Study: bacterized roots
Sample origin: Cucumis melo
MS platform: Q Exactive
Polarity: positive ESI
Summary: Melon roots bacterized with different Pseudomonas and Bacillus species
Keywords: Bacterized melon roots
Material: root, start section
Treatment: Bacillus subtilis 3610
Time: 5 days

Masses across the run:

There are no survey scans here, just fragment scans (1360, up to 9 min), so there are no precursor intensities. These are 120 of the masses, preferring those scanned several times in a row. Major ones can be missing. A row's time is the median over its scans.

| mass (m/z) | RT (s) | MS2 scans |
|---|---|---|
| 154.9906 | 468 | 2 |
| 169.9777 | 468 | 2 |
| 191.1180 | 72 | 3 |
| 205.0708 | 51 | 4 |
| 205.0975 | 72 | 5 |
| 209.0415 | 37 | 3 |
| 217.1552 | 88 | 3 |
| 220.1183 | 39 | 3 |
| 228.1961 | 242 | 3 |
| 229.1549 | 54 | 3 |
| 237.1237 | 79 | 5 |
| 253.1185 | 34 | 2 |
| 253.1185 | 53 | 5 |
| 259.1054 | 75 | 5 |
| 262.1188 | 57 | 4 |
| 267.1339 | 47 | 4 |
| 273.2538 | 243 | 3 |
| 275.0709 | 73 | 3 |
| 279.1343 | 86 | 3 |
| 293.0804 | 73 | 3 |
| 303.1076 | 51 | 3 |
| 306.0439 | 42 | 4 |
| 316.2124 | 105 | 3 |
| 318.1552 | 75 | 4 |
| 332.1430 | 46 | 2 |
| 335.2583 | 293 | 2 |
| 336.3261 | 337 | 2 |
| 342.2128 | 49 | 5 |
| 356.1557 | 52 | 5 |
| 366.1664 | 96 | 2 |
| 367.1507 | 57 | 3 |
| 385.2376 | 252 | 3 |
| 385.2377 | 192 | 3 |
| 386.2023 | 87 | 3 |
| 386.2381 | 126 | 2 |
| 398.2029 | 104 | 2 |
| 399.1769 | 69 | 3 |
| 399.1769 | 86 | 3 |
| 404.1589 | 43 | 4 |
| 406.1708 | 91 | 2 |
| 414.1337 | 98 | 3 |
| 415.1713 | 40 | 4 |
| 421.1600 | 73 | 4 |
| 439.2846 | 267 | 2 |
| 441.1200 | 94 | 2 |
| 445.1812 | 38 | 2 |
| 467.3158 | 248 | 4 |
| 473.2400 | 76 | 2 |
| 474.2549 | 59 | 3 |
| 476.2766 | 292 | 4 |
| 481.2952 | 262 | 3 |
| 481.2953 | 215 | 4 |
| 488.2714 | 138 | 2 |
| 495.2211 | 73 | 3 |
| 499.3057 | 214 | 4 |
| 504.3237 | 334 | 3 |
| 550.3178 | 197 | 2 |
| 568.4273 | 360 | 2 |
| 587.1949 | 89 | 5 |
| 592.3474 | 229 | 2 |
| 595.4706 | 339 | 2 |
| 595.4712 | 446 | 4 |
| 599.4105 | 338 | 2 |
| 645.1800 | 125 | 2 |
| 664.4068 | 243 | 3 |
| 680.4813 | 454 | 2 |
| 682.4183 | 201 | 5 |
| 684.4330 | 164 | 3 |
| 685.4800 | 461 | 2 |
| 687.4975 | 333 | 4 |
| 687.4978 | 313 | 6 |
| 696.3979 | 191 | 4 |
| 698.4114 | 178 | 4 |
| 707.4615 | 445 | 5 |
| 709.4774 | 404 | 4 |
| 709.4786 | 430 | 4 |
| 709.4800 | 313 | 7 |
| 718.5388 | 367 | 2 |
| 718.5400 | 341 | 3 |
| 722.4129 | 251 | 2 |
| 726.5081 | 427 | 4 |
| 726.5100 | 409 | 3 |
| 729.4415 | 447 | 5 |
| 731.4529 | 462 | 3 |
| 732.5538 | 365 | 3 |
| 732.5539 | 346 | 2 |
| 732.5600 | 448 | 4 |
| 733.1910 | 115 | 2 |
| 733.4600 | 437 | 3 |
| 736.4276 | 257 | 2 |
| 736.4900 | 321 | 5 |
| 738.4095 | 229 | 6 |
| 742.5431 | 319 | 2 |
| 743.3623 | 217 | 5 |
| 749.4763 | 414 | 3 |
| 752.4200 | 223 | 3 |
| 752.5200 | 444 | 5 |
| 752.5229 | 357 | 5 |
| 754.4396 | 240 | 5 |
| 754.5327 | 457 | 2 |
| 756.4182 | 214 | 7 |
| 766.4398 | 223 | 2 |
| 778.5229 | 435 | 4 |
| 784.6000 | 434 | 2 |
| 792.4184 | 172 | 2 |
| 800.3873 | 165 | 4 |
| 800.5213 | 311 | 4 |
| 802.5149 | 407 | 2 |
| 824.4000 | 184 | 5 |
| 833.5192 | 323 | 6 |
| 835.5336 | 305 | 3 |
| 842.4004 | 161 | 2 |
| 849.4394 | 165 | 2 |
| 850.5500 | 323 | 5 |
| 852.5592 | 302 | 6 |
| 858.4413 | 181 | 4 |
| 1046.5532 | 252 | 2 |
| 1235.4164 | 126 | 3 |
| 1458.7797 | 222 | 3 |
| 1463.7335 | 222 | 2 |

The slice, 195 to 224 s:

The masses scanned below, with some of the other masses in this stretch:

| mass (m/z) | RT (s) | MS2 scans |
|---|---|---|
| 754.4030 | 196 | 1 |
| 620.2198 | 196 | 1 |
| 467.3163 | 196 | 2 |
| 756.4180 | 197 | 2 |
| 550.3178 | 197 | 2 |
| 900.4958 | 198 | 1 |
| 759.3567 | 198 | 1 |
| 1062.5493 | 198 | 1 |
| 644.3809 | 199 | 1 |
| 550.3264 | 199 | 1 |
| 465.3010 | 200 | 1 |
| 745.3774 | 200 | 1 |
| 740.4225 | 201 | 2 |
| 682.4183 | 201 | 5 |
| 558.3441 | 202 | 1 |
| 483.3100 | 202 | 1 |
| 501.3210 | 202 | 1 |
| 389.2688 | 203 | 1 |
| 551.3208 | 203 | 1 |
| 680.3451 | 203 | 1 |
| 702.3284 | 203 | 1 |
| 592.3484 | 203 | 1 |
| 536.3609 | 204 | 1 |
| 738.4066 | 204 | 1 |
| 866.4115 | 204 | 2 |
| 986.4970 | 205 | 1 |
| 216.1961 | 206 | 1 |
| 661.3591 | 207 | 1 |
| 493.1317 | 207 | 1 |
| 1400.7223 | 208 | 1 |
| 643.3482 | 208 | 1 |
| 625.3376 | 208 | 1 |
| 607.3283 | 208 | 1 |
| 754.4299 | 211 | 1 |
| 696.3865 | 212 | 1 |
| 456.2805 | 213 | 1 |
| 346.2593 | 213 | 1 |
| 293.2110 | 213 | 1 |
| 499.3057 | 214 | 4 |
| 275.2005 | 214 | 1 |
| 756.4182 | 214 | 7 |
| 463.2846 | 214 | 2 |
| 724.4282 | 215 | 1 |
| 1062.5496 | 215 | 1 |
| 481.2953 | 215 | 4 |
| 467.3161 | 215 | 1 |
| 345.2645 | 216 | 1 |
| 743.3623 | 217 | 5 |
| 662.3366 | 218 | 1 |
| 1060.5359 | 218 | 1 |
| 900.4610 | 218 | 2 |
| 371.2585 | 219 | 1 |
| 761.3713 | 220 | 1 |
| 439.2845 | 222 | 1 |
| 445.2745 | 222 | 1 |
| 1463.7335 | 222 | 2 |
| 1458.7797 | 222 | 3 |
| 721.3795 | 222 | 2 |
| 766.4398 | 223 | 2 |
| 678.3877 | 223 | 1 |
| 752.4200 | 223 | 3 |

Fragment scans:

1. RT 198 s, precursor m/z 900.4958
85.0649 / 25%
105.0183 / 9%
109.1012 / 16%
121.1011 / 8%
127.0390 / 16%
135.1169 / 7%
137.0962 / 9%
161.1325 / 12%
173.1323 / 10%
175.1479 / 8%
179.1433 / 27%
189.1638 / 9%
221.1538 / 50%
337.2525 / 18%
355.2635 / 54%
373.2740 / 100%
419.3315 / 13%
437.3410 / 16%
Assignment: Likely formula C45H70O17 ([M+NH4]+, ion C45H74NO17+).
Assigned peaks:
  85.0649 C5H9O+
  105.0183 C3H5O4+
  109.1012 C8H13+
  121.1011 C9H13+
  127.0390 C6H7O3+
  135.1169 C10H15+
  137.0962 C9H13O+
  161.1325 C12H17+
  173.1323 C13H17+
  175.1479 C13H19+
  179.1433 C12H19O+
  189.1638 C14H21+
  221.1538 C14H21O2+
  337.2525 C24H33O+
  355.2635 C24H35O2+
  373.2740 C24H37O3+
  419.3315 C30H43O+
  437.3410 C30H45O2+

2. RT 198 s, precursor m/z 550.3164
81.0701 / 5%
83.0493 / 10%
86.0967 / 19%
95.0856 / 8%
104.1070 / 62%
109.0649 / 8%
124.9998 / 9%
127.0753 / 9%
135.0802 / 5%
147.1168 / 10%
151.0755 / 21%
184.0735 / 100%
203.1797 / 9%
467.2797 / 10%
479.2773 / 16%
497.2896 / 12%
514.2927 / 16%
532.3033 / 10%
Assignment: Tentative composition C26H49NO9P+. A better scan would help confirm this.
Assigned peaks:
  81.0701 C6H9+
  83.0493 C5H7O+
  86.0967 C5H12N+
  95.0856 C7H11+
  104.1070 C5H14NO+
  109.0649 C7H9O+
  124.9998 C2H6O4P+
  127.0753 C7H11O2+
  135.0802 C9H11O+
  147.1168 C11H15+
  151.0755 C9H11O2+
  184.0735 C5H15NO4P+
  203.1797 C15H23+
  479.2773 C23H44O8P+ (C3H5NO lost)
  497.2896 C23H46O9P+ (C3H3N lost)
  514.2927 C26H45NO7P+ (2 H2O lost)
  532.3033 C26H47NO8P+ (H2O lost)

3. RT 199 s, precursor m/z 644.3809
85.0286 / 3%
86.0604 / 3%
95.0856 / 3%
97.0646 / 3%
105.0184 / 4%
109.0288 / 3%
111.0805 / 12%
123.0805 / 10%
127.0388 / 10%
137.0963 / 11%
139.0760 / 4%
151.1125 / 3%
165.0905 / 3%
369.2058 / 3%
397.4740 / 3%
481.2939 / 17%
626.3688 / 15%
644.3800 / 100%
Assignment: Precursor loses H2O to 626.3688. Tentative formulas, best first: C36H54NO9+ 0.83; C31H59NNaO9S+ 0.09. If C36H54NO9+: assigned ions: 626.3688 C36H52NO8+, 481.2939 C30H41O5+, 369.2058 C23H29O4+, 165.0905 C10H13O2+, 151.1125 C10H15O+, 139.0760 C8H11O2+, 137.0963 C9H13O+, 127.0388 C6H7O3+, 123.0805 C8H11O+, 111.0805 C7H11O+, 109.0288 C6H5O2+, 105.0184 C3H5O4+, 97.0646 C6H9O+, 95.0856 C7H11+, 86.0604 C4H8NO+, 85.0286 C4H5O2+. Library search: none.

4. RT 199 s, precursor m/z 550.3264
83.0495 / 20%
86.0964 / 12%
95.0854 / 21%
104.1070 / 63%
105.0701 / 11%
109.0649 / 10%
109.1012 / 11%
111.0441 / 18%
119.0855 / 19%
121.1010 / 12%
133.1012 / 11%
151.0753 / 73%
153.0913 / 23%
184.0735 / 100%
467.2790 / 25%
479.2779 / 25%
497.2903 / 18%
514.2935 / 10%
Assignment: By mass alone: 133.1012 C10H13+, 121.1010 C9H13+, 119.0855 C9H11+, 111.0441 C6H7O2+, 109.1012 C8H13+, 109.0649 C7H9O+, 105.0701 C8H9+, 104.1070 C5H14NO+, 95.0854 C7H11+, 86.0964 C5H12N+, 83.0495 C5H7O+. Possible markers: 104.1070 (choline). No confident formula. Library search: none.

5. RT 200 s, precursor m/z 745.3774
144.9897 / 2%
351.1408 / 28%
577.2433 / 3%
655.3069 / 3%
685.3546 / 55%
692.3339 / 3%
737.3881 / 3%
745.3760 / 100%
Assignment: [M+Na]+ of C38H58O13; a weak lead is Arvenin II, CC(=O)OC(C)(C)CCC(=O)C(C)(O)C1C(O)CC2(C)C3CC=C4C(CC(OC5OC(CO)C(O)C(O)C5O)C(=O)C4(C)C)C3(C)C(=O)CC12C or something close to it.
Assigned peaks:
  351.1408 C16H24NaO7+
  655.3069 C34H48NaO11+ (C4H10O2 lost)
  685.3546 C36H54NaO11+ (C2H4O2 lost)
  745.3760 precursor
Possible structures for C38H58O13 [M+Na]+ (probability):
  Arvenin II, CC(=O)OC(C)(C)CCC(=O)C(C)(O)C1C(O)CC2(C)C3CC=C4C(CC(OC5OC(CO)C(O)C(O)C5O)C(=O)C4(C)C)C3(C)C(=O)CC12C, p=0.44
  something else, p=0.56

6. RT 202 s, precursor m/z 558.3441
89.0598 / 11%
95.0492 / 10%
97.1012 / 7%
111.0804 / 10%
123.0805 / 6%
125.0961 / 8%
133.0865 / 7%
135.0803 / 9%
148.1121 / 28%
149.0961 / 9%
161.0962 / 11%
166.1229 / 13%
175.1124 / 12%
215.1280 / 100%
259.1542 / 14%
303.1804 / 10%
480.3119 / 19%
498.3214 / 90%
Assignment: [M+H]+ of C32H47NO7; best candidate, uncertain: CC(=O)OC(C)(C)C=CC(=O)C(C)(O)C1C(O)CC2(C)C3CC=C4C(CC(N)C(=O)C4(C)C)C3(C)C(=O)CC12C.
Assigned peaks:
  95.0492 C6H7O+
  97.1012 C7H13+
  111.0804 C7H11O+
  123.0805 C8H11O+
  125.0961 C8H13O+
  135.0803 C9H11O+
  148.1121 C10H14N+
  149.0961 C10H13O+
  161.0962 C11H13O+
  166.1229 C10H16NO+
  175.1124 C12H15O+
  215.1280 C11H19O4+
  259.1542 C13H23O5+
  303.1804 C15H27O6+
  480.3119 C30H42NO4+ (C2H6O3 lost)
  498.3214 C30H44NO5+ (C2H4O2 lost)
Possible structures for C32H47NO7 [M+H]+ (probability):
  CC(=O)OC(C)(C)C=CC(=O)C(C)(O)C1C(O)CC2(C)C3CC=C4C(CC(N)C(=O)C4(C)C)C3(C)C(=O)CC12C, p=0.69
  something else, p=0.31

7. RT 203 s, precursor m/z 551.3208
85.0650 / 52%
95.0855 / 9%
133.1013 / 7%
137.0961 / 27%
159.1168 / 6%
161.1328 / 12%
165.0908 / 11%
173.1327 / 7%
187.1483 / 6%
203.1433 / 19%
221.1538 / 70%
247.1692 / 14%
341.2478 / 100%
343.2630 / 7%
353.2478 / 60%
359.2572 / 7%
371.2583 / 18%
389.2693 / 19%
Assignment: Precursor loses C6H10O5 to 389.2693, C6H12O6 to 371.2583. Tentative formulas, best first: C30H47O9+ 0.70. If C30H47O9+: fragments: 389.2693 C24H37O4+, 371.2583 C24H35O3+, 359.2572 C23H35O3+, 353.2478 C24H33O2+, 343.2630 C23H35O2+, 341.2478 C23H33O2+, 247.1692 C16H23O2+, 221.1538 C14H21O2+, 203.1433 C14H19O+, 187.1483 C14H19+, 173.1327 C13H17+, 165.0908 C10H13O2+, 161.1328 C12H17+, 159.1168 C12H15+, 137.0961 C9H13O+, 133.1013 C10H13+, 95.0855 C7H11+, 85.0650 C5H9O+. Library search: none.

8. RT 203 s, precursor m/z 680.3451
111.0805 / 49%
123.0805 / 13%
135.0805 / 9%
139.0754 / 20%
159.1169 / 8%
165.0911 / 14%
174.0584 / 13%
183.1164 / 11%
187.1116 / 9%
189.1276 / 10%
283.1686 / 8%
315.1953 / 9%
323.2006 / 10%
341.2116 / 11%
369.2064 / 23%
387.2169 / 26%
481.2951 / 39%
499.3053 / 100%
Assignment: By mass alone: 159.1169 C12H15+, 135.0805 C9H11O+, 123.0805 C8H11O+, 111.0805 C7H11O+. Tentative formulas, best first: C38H50NO10+ 0.20. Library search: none.

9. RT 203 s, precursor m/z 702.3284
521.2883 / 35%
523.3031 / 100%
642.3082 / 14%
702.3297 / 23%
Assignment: Tentative composition C35H53NNaO10S+.
Assigned peaks:
  642.3082 C33H49NNaO8S+ (C2H4O2 lost)
  702.3297 precursor

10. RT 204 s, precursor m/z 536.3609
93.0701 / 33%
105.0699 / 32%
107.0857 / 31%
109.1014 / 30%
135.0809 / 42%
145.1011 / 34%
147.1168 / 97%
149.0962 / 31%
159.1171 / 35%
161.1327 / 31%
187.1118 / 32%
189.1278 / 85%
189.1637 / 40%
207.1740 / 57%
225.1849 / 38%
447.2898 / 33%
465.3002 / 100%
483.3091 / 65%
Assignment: [M+NH4]+ of C30H46O7; best candidate, uncertain: Cucurbitacin R, CC(C)(O)CCC(=O)C(C)(O)C1C(O)CC2(C)C3CC=C4C(CC(O)C(=O)C4(C)C)C3(C)C(=O)CC12C.
Assigned peaks:
  93.0701 C7H9+
  105.0699 C8H9+
  107.0857 C8H11+
  109.1014 C8H13+
  135.0809 C9H11O+
  145.1011 C11H13+
  147.1168 C11H15+
  149.0962 C10H13O+
  159.1171 C12H15+
  161.1327 C12H17+
  187.1118 C13H15O+
  189.1278 C13H17O+
  189.1637 C14H21+
  207.1740 C14H23O+
  225.1849 C14H25O2+
  447.2898 C30H39O3+
  465.3002 C30H41O4+
  483.3091 C30H43O5+ (2 H2O + NH3 lost)
Possible structures for C30H46O7 [M+NH4]+ (probability):
  Cucurbitacin R, CC(C)(O)CCC(=O)C(C)(O)C1C(O)CC2(C)C3CC=C4C(CC(O)C(=O)C4(C)C)C3(C)C(=O)CC12C, p=0.56
  something else, p=0.44

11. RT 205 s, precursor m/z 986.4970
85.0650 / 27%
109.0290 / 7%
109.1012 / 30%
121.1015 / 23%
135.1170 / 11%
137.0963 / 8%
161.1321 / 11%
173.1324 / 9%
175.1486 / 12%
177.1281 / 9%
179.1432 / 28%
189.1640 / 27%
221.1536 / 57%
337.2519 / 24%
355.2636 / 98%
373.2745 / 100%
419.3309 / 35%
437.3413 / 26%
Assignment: Likely formula C48H72O20 ([M+NH4]+, ion C48H76NO20+).
Assigned peaks:
  85.0650 C5H9O+
  109.0290 C6H5O2+
  109.1012 C8H13+
  121.1015 C9H13+
  135.1170 C10H15+
  137.0963 C9H13O+
  161.1321 C12H17+
  173.1324 C13H17+
  175.1486 C13H19+
  177.1281 C12H17O+
  179.1432 C12H19O+
  189.1640 C14H21+
  221.1536 C14H21O2+
  337.2519 C24H33O+
  355.2636 C24H35O2+
  373.2745 C24H37O3+
  419.3309 C30H43O+
  437.3413 C30H45O2+

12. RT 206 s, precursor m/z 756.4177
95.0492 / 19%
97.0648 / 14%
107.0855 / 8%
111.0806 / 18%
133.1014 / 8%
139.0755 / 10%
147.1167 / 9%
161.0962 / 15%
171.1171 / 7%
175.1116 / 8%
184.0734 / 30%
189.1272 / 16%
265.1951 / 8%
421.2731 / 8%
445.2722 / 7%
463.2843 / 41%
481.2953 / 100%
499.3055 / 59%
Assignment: The ion is best explained as C38H62NO14+.
Assigned peaks:
  95.0492 C6H7O+
  97.0648 C6H9O+
  107.0855 C8H11+
  111.0806 C7H11O+
  133.1014 C10H13+
  139.0755 C8H11O2+
  147.1167 C11H15+
  161.0962 C11H13O+
  171.1171 C13H15+
  175.1116 C12H15O+
  189.1272 C13H17O+
  265.1951 C20H25+
  499.3055 C30H43O6+

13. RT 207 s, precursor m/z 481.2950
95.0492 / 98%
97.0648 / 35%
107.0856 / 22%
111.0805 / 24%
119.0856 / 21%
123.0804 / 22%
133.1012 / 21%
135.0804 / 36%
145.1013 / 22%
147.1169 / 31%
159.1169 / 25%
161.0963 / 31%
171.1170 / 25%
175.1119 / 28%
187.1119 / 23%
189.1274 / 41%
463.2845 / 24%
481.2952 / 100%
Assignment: Composition C30H41O5+; not identified further. Likely class: Steroids and steroid derivatives.
Assigned peaks:
  95.0492 C6H7O+
  97.0648 C6H9O+
  107.0856 C8H11+
  111.0805 C7H11O+
  119.0856 C9H11+
  123.0804 C8H11O+
  133.1012 C10H13+
  135.0804 C9H11O+
  145.1013 C11H13+
  147.1169 C11H15+
  159.1169 C12H15+
  161.0963 C11H13O+
  171.1170 C13H15+
  175.1119 C12H15O+
  187.1119 C13H15O+
  189.1274 C13H17O+
  463.2845 C30H39O4+ (H2O lost)
  481.2952 precursor

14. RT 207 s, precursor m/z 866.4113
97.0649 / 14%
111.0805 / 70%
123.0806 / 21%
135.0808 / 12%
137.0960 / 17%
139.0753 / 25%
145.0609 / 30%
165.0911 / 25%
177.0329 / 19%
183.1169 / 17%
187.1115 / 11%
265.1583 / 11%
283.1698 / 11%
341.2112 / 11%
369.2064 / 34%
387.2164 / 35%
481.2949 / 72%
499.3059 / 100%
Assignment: Tentative composition C42H64N3O14S+.
Assigned peaks:
  97.0649 C6H9O+
  111.0805 C7H11O+
  123.0806 C8H11O+
  135.0808 C9H11O+
  137.0960 C9H13O+
  139.0753 C8H11O2+
  145.0609 C5H9N2O3+
  165.0911 C10H13O2+
  183.1169 C14H15+
  187.1115 C13H15O+
Possible structures for C42H63N3O14S [M+H]+ (probability):
  CC(=O)OC(C)(C)C(CC(=O)C(C)(O)C1C(O)CC2(C)C3CC=C4C(CC(O)C(=O)C4(C)C)C3(C)C(=O)CC12C)SCC(NC(=O)CCC(N)C(=O)O)C(=O)NCC(=O)O (in silico), p=0.15
  something else, p=0.85

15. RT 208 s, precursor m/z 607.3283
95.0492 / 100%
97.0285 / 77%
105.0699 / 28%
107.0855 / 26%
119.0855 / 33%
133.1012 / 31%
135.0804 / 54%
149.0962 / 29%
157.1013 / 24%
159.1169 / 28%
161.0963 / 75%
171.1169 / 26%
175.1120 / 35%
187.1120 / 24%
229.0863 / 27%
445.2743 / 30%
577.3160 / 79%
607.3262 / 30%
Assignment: Tentative composition C36H47O8+. Another ion of the same compound would help confirm this.
Assigned peaks:
  95.0492 C6H7O+
  97.0285 C5H5O2+
  105.0699 C8H9+
  107.0855 C8H11+
  119.0855 C9H11+
  133.1012 C10H13+
  135.0804 C9H11O+
  149.0962 C10H13O+
  157.1013 C12H13+
  159.1169 C12H15+
  161.0963 C11H13O+
  171.1169 C13H15+
  175.1120 C12H15O+
  187.1120 C13H15O+
  229.0863 C14H13O3+
  445.2743 C30H37O3+
  577.3160 C35H45O7+ (CH2O lost)
  607.3262 precursor

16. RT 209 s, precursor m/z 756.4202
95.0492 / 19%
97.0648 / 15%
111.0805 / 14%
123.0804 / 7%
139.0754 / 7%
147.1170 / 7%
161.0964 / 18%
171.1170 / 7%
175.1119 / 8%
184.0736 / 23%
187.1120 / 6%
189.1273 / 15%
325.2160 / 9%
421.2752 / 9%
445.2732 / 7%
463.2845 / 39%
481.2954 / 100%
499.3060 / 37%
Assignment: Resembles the [M+NH4]+ spectrum of Cucurbitacin B 2-O-beta-D-glucoside (CC(=O)OC(C)(C)C=CC(=O)C(C)(O)C1C(O)CC2(C)C3CC=C4C(CC(OC5OC(CO)C(O)C(O)C5O)C(=O)C4(C)C)C3(C)C(=O)CC12C, m/z 738.4059); the precursor differs by +H2O. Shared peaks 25, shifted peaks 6. That gives C38H62NO14+. The formula is firmer than the structure.
Assigned peaks:
  95.0492 C6H7O+
  97.0648 C6H9O+
  111.0805 C7H11O+
  123.0804 C8H11O+
  139.0754 C8H11O2+
  147.1170 C11H15+
  161.0964 C11H13O+
  171.1170 C13H15+
  175.1119 C12H15O+
  187.1120 C13H15O+
  189.1273 C13H17O+
  325.2160 C22H29O2+
  499.3060 C30H43O6+

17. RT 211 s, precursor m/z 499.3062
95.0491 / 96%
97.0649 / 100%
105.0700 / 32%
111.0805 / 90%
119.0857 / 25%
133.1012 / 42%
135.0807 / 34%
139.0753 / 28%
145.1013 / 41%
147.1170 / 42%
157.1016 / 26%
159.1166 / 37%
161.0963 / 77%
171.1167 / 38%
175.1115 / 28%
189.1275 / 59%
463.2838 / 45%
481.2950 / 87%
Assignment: Composition C30H43O6+; not identified further. Likely class: Steroids and steroid derivatives.
Assigned peaks:
  95.0491 C6H7O+
  97.0649 C6H9O+
  105.0700 C8H9+
  111.0805 C7H11O+
  119.0857 C9H11+
  133.1012 C10H13+
  135.0807 C9H11O+
  139.0753 C8H11O2+
  145.1013 C11H13+
  147.1170 C11H15+
  157.1016 C12H13+
  159.1166 C12H15+
  161.0963 C11H13O+
  171.1167 C13H15+
  175.1115 C12H15O+
  189.1275 C13H17O+
  463.2838 C30H39O4+ (2 H2O lost)
  481.2950 C30H41O5+ (H2O lost)

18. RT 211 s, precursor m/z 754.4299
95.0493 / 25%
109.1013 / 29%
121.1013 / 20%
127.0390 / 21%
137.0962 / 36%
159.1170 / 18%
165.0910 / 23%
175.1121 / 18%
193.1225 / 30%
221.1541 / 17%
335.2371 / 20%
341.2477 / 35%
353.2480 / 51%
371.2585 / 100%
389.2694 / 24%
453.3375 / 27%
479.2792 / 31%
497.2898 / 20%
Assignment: By mass alone: 159.1170 C12H15+, 137.0962 C9H13O+, 127.0390 C6H7O3+, 121.1013 C9H13+, 109.1013 C8H13+, 95.0493 C6H7O+. No confident formula. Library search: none.

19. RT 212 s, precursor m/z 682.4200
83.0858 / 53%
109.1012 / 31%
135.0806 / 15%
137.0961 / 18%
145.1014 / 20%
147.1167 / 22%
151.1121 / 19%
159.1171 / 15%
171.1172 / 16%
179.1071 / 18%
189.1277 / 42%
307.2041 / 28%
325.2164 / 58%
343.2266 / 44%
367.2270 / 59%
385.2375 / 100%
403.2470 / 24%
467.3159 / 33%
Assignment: Likely formula C36H56O11 ([M+NH4]+, ion C36H60NO11+). Likely class: Steroids and steroid derivatives.
Assigned peaks:
  83.0858 C6H11+
  109.1012 C8H13+
  135.0806 C9H11O+
  137.0961 C9H13O+
  145.1014 C11H13+
  147.1167 C11H15+
  151.1121 C10H15O+
  159.1171 C12H15+
  171.1172 C13H15+
  179.1071 C11H15O2+
  189.1277 C13H17O+
  325.2164 C22H29O2+
  343.2266 C22H31O3+
  367.2270 C24H31O3+
  385.2375 C24H33O4+
  403.2470 C24H35O5+

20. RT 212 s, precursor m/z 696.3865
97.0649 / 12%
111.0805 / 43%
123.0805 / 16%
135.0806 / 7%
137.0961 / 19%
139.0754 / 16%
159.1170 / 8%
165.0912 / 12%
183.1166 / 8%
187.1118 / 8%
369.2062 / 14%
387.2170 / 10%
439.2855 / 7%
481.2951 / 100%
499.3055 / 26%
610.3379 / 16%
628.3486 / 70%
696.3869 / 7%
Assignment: By mass alone: 159.1170 C12H15+, 137.0961 C9H13O+, 135.0806 C9H11O+, 123.0805 C8H11O+, 111.0805 C7H11O+, 97.0649 C6H9O+. Tentative formulas, best first: C36H59NO10P+ 0.18. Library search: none.

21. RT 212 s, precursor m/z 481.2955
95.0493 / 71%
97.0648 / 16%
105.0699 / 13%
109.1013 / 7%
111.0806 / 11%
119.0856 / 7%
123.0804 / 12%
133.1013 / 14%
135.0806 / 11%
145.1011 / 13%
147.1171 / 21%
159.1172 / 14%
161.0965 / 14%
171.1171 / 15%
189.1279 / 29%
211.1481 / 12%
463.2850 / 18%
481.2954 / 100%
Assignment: Composition C30H41O5+; not identified further. Likely class: Steroids and steroid derivatives.
Assigned peaks:
  95.0493 C6H7O+
  97.0648 C6H9O+
  105.0699 C8H9+
  109.1013 C8H13+
  111.0806 C7H11O+
  119.0856 C9H11+
  123.0804 C8H11O+
  133.1013 C10H13+
  135.0806 C9H11O+
  145.1011 C11H13+
  147.1171 C11H15+
  159.1172 C12H15+
  161.0965 C11H13O+
  171.1171 C13H15+
  189.1279 C13H17O+
  211.1481 C16H19+
  463.2850 C30H39O4+ (H2O lost)
  481.2954 precursor

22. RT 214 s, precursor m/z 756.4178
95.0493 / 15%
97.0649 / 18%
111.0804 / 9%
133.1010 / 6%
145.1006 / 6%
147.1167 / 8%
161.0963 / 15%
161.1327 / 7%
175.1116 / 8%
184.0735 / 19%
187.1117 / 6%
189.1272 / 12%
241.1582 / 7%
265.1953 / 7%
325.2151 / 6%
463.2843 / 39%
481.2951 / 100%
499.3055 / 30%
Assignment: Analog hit: Cucurbitacin B 2-O-beta-D-glucoside | CC(=O)OC(C)(C)C=CC(=O)C(C)(O)C1C(O)CC2(C)C3CC=C4C(CC(OC5OC(CO)C(O)C(O)C5O)C(=O)C4(C)C)C3(C)C(=O)CC12C | [M+NH4]+ | delta +18.0106 | +H2O. 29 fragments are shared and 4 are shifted. Ion formula C38H62NO14+. The scaffold is a hypothesis.
Assigned peaks:
  95.0493 C6H7O+
  97.0649 C6H9O+
  111.0804 C7H11O+
  133.1010 C10H13+
  145.1006 C11H13+
  147.1167 C11H15+
  161.0963 C11H13O+
  161.1327 C12H17+
  175.1116 C12H15O+
  187.1117 C13H15O+
  189.1272 C13H17O+
  241.1582 C17H21O+
  325.2151 C22H29O2+
  499.3055 C30H43O6+

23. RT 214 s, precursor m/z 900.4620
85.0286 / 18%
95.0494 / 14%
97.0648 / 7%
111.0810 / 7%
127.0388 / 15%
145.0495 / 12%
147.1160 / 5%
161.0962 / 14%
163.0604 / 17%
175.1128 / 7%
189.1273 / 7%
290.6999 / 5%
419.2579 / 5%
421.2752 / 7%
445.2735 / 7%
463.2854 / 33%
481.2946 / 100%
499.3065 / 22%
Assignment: Likely formula C44H66O18 ([M+NH4]+, ion C44H70NO18+). Likely class: Steroids and steroid derivatives.
Assigned peaks:
  85.0286 C4H5O2+
  95.0494 C6H7O+
  97.0648 C6H9O+
  111.0810 C7H11O+
  127.0388 C6H7O3+
  145.0495 C6H9O4+
  147.1160 C11H15+
  161.0962 C11H13O+
  163.0604 C6H11O5+
  175.1128 C12H15O+
  189.1273 C13H17O+
  419.2579 C28H35O3+
  421.2752 C28H37O3+
  445.2735 C30H37O3+
  463.2854 C30H39O4+
  481.2946 C30H41O5+
  499.3065 C30H43O6+
Possible structures for C44H66O18 [M+NH4]+ (probability):
  CC(=O)OC(C)(C)C=CC(=O)C(C)(O)C1C(O)CC2(C)C3CC=C4C(CC(OC5OC(CO)C(O)C(O)C5OC5OC(CO)C(O)C(O)C5O)C(=O)C4(C)C)C3(C)C(=O)CC12C (in silico), p=0.06
  CC(=O)OC(C)(C)C=CC(=O)C(C)(O)C1C(O)CC2(C)C3CC=C4C(CC(OC5OC(CO)C(OC6OC(CO)C(O)C(O)C6O)C(O)C5O)C(=O)C4(C)C)C3(C)C(=O)CC12C (in silico), p=0.04
  something else, p=0.90

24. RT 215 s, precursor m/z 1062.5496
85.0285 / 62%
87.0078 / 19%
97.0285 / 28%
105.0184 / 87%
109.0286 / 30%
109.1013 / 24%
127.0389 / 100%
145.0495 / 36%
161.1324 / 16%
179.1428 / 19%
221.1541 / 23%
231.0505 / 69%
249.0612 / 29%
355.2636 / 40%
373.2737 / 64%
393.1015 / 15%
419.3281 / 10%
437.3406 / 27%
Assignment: Likely formula C51H80O22 ([M+NH4]+, ion C51H84NO22+). Likely class: Prenol lipids.
Assigned peaks:
  85.0285 C4H5O2+
  87.0078 C3H3O3+
  97.0285 C5H5O2+
  105.0184 C3H5O4+
  109.0286 C6H5O2+
  109.1013 C8H13+
  127.0389 C6H7O3+
  145.0495 C6H9O4+
  161.1324 C12H17+
  179.1428 C12H19O+
  221.1541 C14H21O2+
  231.0505 C9H11O7+
  249.0612 C9H13O8+
  355.2636 C24H35O2+
  373.2737 C24H37O3+
  393.1015 C15H21O12+
  437.3406 C30H45O2+

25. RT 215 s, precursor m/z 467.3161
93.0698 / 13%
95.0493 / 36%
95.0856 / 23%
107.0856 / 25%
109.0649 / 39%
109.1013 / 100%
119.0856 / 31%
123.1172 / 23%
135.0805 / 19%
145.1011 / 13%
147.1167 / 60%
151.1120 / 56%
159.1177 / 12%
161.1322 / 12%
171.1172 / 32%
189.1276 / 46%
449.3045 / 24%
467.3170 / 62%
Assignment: Composition C30H43O4+; not identified further.
Assigned peaks:
  93.0698 C7H9+
  95.0493 C6H7O+
  95.0856 C7H11+
  107.0856 C8H11+
  109.0649 C7H9O+
  109.1013 C8H13+
  119.0856 C9H11+
  123.1172 C9H15+
  135.0805 C9H11O+
  145.1011 C11H13+
  147.1167 C11H15+
  151.1120 C10H15O+
  159.1177 C12H15+
  161.1322 C12H17+
  171.1172 C13H15+
  189.1276 C13H17O+
  449.3045 C30H41O3+ (H2O lost)
  467.3170 precursor

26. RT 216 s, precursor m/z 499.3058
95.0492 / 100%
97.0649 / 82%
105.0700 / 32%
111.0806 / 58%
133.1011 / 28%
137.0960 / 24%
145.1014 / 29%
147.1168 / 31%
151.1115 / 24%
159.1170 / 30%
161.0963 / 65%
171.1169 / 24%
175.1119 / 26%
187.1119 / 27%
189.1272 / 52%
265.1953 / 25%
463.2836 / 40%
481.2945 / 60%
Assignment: Composition C30H43O6+; not identified further. Likely class: Steroids and steroid derivatives.
Assigned peaks:
  95.0492 C6H7O+
  97.0649 C6H9O+
  105.0700 C8H9+
  111.0806 C7H11O+
  133.1011 C10H13+
  137.0960 C9H13O+
  145.1014 C11H13+
  147.1168 C11H15+
  151.1115 C10H15O+
  159.1170 C12H15+
  161.0963 C11H13O+
  171.1169 C13H15+
  175.1119 C12H15O+
  187.1119 C13H15O+
  189.1272 C13H17O+
  265.1953 C20H25+
  463.2836 C30H39O4+ (2 H2O lost)
  481.2945 C30H41O5+ (H2O lost)

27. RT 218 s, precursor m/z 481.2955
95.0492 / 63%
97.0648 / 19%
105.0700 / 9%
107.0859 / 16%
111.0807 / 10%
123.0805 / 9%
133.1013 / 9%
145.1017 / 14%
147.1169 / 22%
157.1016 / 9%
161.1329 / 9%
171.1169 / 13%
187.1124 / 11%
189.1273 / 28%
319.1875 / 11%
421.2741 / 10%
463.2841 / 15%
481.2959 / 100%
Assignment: Composition C30H41O5+; not identified further. Likely class: Steroids and steroid derivatives.
Assigned peaks:
  95.0492 C6H7O+
  97.0648 C6H9O+
  105.0700 C8H9+
  107.0859 C8H11+
  111.0807 C7H11O+
  123.0805 C8H11O+
  133.1013 C10H13+
  145.1017 C11H13+
  147.1169 C11H15+
  157.1016 C12H13+
  161.1329 C12H17+
  171.1169 C13H15+
  187.1124 C13H15O+
  189.1273 C13H17O+
  421.2741 C28H37O3+ (C2H4O2 lost)
  463.2841 C30H39O4+ (H2O lost)
  481.2959 precursor

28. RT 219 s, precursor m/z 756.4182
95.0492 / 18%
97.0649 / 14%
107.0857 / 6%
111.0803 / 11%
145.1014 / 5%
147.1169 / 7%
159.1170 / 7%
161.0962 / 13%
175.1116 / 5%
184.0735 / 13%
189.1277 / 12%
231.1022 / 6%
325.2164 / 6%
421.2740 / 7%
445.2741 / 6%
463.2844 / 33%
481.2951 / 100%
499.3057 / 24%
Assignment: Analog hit: Cucurbitacin B 2-O-beta-D-glucoside | CC(=O)OC(C)(C)C=CC(=O)C(C)(O)C1C(O)CC2(C)C3CC=C4C(CC(OC5OC(CO)C(O)C(O)C5O)C(=O)C4(C)C)C3(C)C(=O)CC12C | [M+NH4]+ | delta +18.0106 | +H2O. (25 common, 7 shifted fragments) Ion formula C38H62NO14+. The link is tentative.
Assigned peaks:
  95.0492 C6H7O+
  97.0649 C6H9O+
  107.0857 C8H11+
  111.0803 C7H11O+
  145.1014 C11H13+
  147.1169 C11H15+
  159.1170 C12H15+
  161.0962 C11H13O+
  175.1116 C12H15O+
  189.1277 C13H17O+
  231.1022 C14H15O3+
  325.2164 C22H29O2+
  499.3057 C30H43O6+

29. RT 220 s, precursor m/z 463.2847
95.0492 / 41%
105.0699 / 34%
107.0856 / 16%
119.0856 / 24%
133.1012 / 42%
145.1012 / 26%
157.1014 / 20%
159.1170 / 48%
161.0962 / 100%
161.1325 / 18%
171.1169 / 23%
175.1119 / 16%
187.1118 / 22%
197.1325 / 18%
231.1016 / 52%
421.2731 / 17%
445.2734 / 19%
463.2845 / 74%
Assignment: Composition C30H39O4+; not identified further.
Assigned peaks:
  95.0492 C6H7O+
  105.0699 C8H9+
  107.0856 C8H11+
  119.0856 C9H11+
  133.1012 C10H13+
  145.1012 C11H13+
  157.1014 C12H13+
  159.1170 C12H15+
  161.0962 C11H13O+
  161.1325 C12H17+
  171.1169 C13H15+
  175.1119 C12H15O+
  187.1118 C13H15O+
  197.1325 C15H17+
  231.1016 C14H15O3+
  421.2731 C28H37O3+ (C2H2O lost)
  445.2734 C30H37O3+ (H2O lost)
  463.2845 precursor

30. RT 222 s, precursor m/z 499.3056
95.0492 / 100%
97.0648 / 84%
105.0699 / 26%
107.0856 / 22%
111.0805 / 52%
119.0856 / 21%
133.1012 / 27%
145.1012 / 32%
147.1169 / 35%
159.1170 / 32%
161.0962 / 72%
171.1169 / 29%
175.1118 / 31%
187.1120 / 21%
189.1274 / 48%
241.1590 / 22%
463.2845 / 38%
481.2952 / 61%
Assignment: Composition C30H43O6+; not identified further. Likely class: Steroids and steroid derivatives.
Assigned peaks:
  95.0492 C6H7O+
  97.0648 C6H9O+
  105.0699 C8H9+
  107.0856 C8H11+
  111.0805 C7H11O+
  119.0856 C9H11+
  133.1012 C10H13+
  145.1012 C11H13+
  147.1169 C11H15+
  159.1170 C12H15+
  161.0962 C11H13O+
  171.1169 C13H15+
  175.1118 C12H15O+
  187.1120 C13H15O+
  189.1274 C13H17O+
  241.1590 C17H21O+
  463.2845 C30H39O4+ (2 H2O lost)
  481.2952 C30H41O5+ (H2O lost)

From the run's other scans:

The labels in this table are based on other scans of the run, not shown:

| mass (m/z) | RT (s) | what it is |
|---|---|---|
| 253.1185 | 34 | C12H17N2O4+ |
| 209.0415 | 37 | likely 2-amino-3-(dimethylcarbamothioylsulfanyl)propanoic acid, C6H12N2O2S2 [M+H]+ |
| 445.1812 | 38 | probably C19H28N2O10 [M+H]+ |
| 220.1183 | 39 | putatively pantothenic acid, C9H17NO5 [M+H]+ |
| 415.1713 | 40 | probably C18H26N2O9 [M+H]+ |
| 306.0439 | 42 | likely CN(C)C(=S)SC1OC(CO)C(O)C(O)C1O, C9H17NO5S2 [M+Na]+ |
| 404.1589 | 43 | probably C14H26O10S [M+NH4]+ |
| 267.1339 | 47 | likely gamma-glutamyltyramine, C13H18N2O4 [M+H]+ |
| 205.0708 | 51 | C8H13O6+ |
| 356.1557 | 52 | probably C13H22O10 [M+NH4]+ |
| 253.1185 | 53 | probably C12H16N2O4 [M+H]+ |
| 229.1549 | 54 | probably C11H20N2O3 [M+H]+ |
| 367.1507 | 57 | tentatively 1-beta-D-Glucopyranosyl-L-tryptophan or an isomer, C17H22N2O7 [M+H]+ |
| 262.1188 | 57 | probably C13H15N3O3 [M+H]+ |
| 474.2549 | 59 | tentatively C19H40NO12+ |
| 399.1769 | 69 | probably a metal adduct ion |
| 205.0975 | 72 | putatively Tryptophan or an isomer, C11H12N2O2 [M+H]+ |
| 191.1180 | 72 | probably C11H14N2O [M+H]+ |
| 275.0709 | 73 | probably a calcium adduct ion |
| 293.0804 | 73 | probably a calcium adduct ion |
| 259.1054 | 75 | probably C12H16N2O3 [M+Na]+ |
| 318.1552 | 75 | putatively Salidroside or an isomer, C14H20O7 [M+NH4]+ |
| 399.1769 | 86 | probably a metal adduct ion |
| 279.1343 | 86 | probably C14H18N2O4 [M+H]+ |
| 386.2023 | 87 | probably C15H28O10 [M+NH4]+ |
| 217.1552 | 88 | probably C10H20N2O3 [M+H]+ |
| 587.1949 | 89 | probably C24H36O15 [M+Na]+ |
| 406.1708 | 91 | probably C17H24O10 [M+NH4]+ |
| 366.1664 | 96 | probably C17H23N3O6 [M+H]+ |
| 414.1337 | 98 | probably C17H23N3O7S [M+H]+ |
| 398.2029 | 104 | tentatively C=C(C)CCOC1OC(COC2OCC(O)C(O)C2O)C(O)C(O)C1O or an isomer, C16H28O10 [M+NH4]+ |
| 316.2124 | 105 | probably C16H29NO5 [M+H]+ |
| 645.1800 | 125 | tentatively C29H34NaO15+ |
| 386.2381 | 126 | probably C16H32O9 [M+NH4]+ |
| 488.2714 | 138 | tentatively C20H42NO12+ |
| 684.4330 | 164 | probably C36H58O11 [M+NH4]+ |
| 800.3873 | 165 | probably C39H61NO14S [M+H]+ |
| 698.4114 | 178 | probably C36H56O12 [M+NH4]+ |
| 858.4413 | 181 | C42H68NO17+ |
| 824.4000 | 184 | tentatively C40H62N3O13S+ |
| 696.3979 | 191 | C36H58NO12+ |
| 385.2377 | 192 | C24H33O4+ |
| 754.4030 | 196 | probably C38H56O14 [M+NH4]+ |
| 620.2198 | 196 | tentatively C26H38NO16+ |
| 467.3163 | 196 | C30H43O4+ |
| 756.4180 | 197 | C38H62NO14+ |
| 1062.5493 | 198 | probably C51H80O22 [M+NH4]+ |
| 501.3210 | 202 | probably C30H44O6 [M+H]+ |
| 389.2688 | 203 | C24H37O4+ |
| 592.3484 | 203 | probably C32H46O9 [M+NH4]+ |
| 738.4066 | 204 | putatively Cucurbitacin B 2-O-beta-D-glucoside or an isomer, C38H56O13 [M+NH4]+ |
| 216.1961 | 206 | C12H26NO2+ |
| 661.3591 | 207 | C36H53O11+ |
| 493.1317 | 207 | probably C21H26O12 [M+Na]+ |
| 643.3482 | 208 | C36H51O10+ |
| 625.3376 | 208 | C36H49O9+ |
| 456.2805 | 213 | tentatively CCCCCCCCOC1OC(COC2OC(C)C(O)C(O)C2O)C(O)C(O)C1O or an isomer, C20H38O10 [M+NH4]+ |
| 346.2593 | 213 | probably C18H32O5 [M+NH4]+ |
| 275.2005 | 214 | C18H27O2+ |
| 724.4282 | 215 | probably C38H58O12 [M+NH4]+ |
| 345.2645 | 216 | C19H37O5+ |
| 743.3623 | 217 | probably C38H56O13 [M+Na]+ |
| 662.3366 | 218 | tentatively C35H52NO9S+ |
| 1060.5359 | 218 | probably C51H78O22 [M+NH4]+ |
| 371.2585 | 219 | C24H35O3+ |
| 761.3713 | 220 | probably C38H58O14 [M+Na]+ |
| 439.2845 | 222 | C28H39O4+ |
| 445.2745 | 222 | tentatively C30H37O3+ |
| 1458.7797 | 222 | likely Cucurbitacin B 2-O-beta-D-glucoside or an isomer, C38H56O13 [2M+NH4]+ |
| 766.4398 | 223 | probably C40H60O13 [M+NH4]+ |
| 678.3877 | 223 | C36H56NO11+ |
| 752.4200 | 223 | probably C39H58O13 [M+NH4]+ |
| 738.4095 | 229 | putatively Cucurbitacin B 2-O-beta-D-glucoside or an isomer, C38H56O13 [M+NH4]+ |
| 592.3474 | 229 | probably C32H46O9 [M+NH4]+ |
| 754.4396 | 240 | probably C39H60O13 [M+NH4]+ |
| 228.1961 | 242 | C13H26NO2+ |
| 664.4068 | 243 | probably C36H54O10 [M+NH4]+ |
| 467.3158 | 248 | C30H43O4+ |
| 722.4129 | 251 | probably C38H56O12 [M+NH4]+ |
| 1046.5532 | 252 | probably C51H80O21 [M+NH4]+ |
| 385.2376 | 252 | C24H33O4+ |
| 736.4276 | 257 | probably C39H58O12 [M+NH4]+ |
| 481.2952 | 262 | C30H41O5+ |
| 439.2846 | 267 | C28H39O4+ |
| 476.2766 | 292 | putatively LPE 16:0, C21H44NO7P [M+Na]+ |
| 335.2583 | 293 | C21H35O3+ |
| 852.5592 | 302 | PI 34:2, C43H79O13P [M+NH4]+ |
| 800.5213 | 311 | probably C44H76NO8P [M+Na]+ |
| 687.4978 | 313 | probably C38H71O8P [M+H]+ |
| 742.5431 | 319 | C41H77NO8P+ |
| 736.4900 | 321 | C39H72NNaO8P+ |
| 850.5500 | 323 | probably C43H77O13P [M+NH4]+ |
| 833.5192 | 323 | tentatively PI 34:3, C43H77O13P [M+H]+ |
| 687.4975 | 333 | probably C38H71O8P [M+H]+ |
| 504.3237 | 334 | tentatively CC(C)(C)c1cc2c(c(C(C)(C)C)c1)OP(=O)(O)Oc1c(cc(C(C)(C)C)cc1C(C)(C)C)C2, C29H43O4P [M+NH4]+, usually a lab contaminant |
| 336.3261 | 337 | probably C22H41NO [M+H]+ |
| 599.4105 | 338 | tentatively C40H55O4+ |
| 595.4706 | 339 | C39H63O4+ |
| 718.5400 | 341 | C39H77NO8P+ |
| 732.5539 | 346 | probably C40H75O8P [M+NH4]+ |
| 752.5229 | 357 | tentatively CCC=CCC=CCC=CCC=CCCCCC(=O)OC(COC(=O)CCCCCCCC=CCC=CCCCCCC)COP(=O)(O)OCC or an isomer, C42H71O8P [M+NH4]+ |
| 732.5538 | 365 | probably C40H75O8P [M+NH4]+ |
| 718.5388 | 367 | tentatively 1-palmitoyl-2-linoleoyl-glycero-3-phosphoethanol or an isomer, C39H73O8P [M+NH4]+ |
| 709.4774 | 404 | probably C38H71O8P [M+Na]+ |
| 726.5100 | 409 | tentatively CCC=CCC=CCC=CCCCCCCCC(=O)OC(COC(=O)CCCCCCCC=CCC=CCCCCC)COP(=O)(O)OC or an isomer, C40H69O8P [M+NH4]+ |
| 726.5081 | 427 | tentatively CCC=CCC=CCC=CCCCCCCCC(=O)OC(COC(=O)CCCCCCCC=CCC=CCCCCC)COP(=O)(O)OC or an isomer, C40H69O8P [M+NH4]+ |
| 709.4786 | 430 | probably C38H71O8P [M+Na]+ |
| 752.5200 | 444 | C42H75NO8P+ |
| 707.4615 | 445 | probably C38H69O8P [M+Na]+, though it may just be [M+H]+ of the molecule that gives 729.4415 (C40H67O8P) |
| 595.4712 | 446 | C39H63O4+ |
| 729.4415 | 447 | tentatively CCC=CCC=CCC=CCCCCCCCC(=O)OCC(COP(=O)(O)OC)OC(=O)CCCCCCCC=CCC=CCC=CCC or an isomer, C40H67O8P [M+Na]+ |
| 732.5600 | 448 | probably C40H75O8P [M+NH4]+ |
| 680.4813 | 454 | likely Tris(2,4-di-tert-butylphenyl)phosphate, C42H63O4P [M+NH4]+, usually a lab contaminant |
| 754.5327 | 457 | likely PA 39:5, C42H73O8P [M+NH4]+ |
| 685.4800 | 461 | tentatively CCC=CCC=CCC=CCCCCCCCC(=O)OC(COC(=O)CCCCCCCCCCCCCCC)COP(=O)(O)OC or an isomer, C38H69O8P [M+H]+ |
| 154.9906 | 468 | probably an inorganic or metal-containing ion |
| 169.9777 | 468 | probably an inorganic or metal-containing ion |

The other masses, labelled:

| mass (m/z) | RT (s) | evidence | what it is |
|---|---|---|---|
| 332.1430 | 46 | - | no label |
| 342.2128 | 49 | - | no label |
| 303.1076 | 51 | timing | probably [M+H-2H2O]+ of the molecule that gives 356.1557 (C13H22O10) |
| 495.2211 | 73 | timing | probably [2M+Na]+ of the molecule that gives 259.1054 (C12H16N2O3) |
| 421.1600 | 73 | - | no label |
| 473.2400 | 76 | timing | probably [2M+H]+ of the molecule that gives 259.1054 (C12H16N2O3) |
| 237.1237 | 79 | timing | probably [M+H]+ of the molecule that gives 259.1054 (C12H16N2O3) |
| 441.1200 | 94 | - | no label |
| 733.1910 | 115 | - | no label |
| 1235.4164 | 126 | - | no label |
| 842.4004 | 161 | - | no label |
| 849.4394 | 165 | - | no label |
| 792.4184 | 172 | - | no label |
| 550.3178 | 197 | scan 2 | tentatively C26H49NO9P+ |
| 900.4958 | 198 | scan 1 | probably C45H70O17 [M+NH4]+ |
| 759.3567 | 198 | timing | probably [M+Na]+ of the molecule that gives 754.4030 (C38H56O14) |
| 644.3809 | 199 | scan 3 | no label |
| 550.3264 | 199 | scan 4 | no label |
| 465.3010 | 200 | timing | probably [M+H-2H2O]+ of the molecule that gives 501.3210 (C30H44O6) |
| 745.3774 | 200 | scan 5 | tentatively Arvenin II or an isomer, C38H58O13 [M+Na]+ |
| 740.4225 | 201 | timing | probably [M+NH4]+ of the molecule that gives 745.3774 (tentatively Arvenin II or an isomer) |
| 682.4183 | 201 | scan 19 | probably C36H56O11 [M+NH4]+ |
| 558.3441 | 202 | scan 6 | tentatively CC(=O)OC(C)(C)C=CC(=O)C(C)(O)C1C(O)CC2(C)C3CC=C4C(CC(N)C(=O)C4(C)C)C3(C)C(=O)CC12C, C32H47NO7 [M+H]+ |
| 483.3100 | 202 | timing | probably [M+H-H2O]+ of the molecule that gives 501.3210 (C30H44O6) |
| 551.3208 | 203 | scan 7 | no label |
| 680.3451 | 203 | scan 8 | no label |
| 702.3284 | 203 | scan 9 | tentatively C35H53NNaO10S+ |
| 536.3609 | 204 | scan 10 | tentatively Cucurbitacin R, C30H46O7 [M+NH4]+ |
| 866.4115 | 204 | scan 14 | tentatively C42H64N3O14S+ |
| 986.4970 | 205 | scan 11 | probably C48H72O20 [M+NH4]+ |
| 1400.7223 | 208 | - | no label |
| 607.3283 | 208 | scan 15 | tentatively C36H47O8+ |
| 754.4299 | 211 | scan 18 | no label |
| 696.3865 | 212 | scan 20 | no label |
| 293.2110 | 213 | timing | probably [M+H-2H2O]+ of the molecule that gives 346.2593 (C18H32O5) |
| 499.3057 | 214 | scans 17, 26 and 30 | C30H43O6+ |
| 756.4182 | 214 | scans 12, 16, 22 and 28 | C38H62NO14+ |
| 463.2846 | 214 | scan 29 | C30H39O4+ |
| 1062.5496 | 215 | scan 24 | probably C51H80O22 [M+NH4]+ |
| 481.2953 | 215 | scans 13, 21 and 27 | C30H41O5+ |
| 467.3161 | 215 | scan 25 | C30H43O4+ |
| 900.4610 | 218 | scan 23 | probably C44H66O18 [M+NH4]+ |
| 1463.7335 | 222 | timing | probably [2M+Na]+ of the molecule that gives 1458.7797 (likely Cucurbitacin B 2-O-beta-D-glucoside or an isomer) |
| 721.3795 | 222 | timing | probably [M+H]+ of the molecule that gives 1458.7797 (likely Cucurbitacin B 2-O-beta-D-glucoside or an isomer) |
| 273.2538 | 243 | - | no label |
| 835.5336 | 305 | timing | probably [M+H]+ of the molecule that gives 852.5592 (PI 34:2) |
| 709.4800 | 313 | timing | probably [M+Na]+ of the molecule that gives 687.4978 (C38H71O8P) |
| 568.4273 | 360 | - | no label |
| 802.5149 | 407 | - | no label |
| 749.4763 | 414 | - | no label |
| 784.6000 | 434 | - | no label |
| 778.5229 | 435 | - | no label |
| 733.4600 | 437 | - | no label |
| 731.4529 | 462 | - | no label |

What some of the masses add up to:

- At 52 s, 2 masses probably come from one molecule, C13H22O10: 356.1557 [M+NH4]+ and 303.1076 [M+H-2H2O]+.
- At 75 s, 4 masses probably come from one molecule, C12H16N2O3: 259.1054 [M+Na]+, 237.1237 [M+H]+, 473.2400 [2M+H]+ and 495.2211 [2M+Na]+.
- At 196 s, 2 masses probably come from one molecule, C38H56O14: 754.4030 [M+NH4]+ and 759.3567 [M+Na]+.
- At 200 s, 2 masses probably come from one molecule, tentatively Arvenin II or an isomer (C38H58O13): 745.3774 [M+Na]+ and 740.4225 [M+NH4]+.
- At 202 s, 3 masses probably come from one molecule, C30H44O6: 501.3210 [M+H]+, 483.3100 [M+H-H2O]+ and 465.3010 [M+H-2H2O]+.
- At 213 s, 2 masses probably come from one molecule, C18H32O5: 346.2593 [M+NH4]+ and 293.2110 [M+H-2H2O]+.
- At 222 s, 3 masses probably come from one molecule, likely Cucurbitacin B 2-O-beta-D-glucoside or an isomer (C38H56O13): 1458.7797 [2M+NH4]+, 721.3795 [M+H]+ and 1463.7335 [2M+Na]+.
- At 302 s, 2 masses probably come from one molecule, PI 34:2 (C43H79O13P): 852.5592 [M+NH4]+ and 835.5336 [M+H]+.
- At 313 s, 2 masses probably come from one molecule, C38H71O8P: 687.4978 [M+H]+ and 709.4800 [M+Na]+.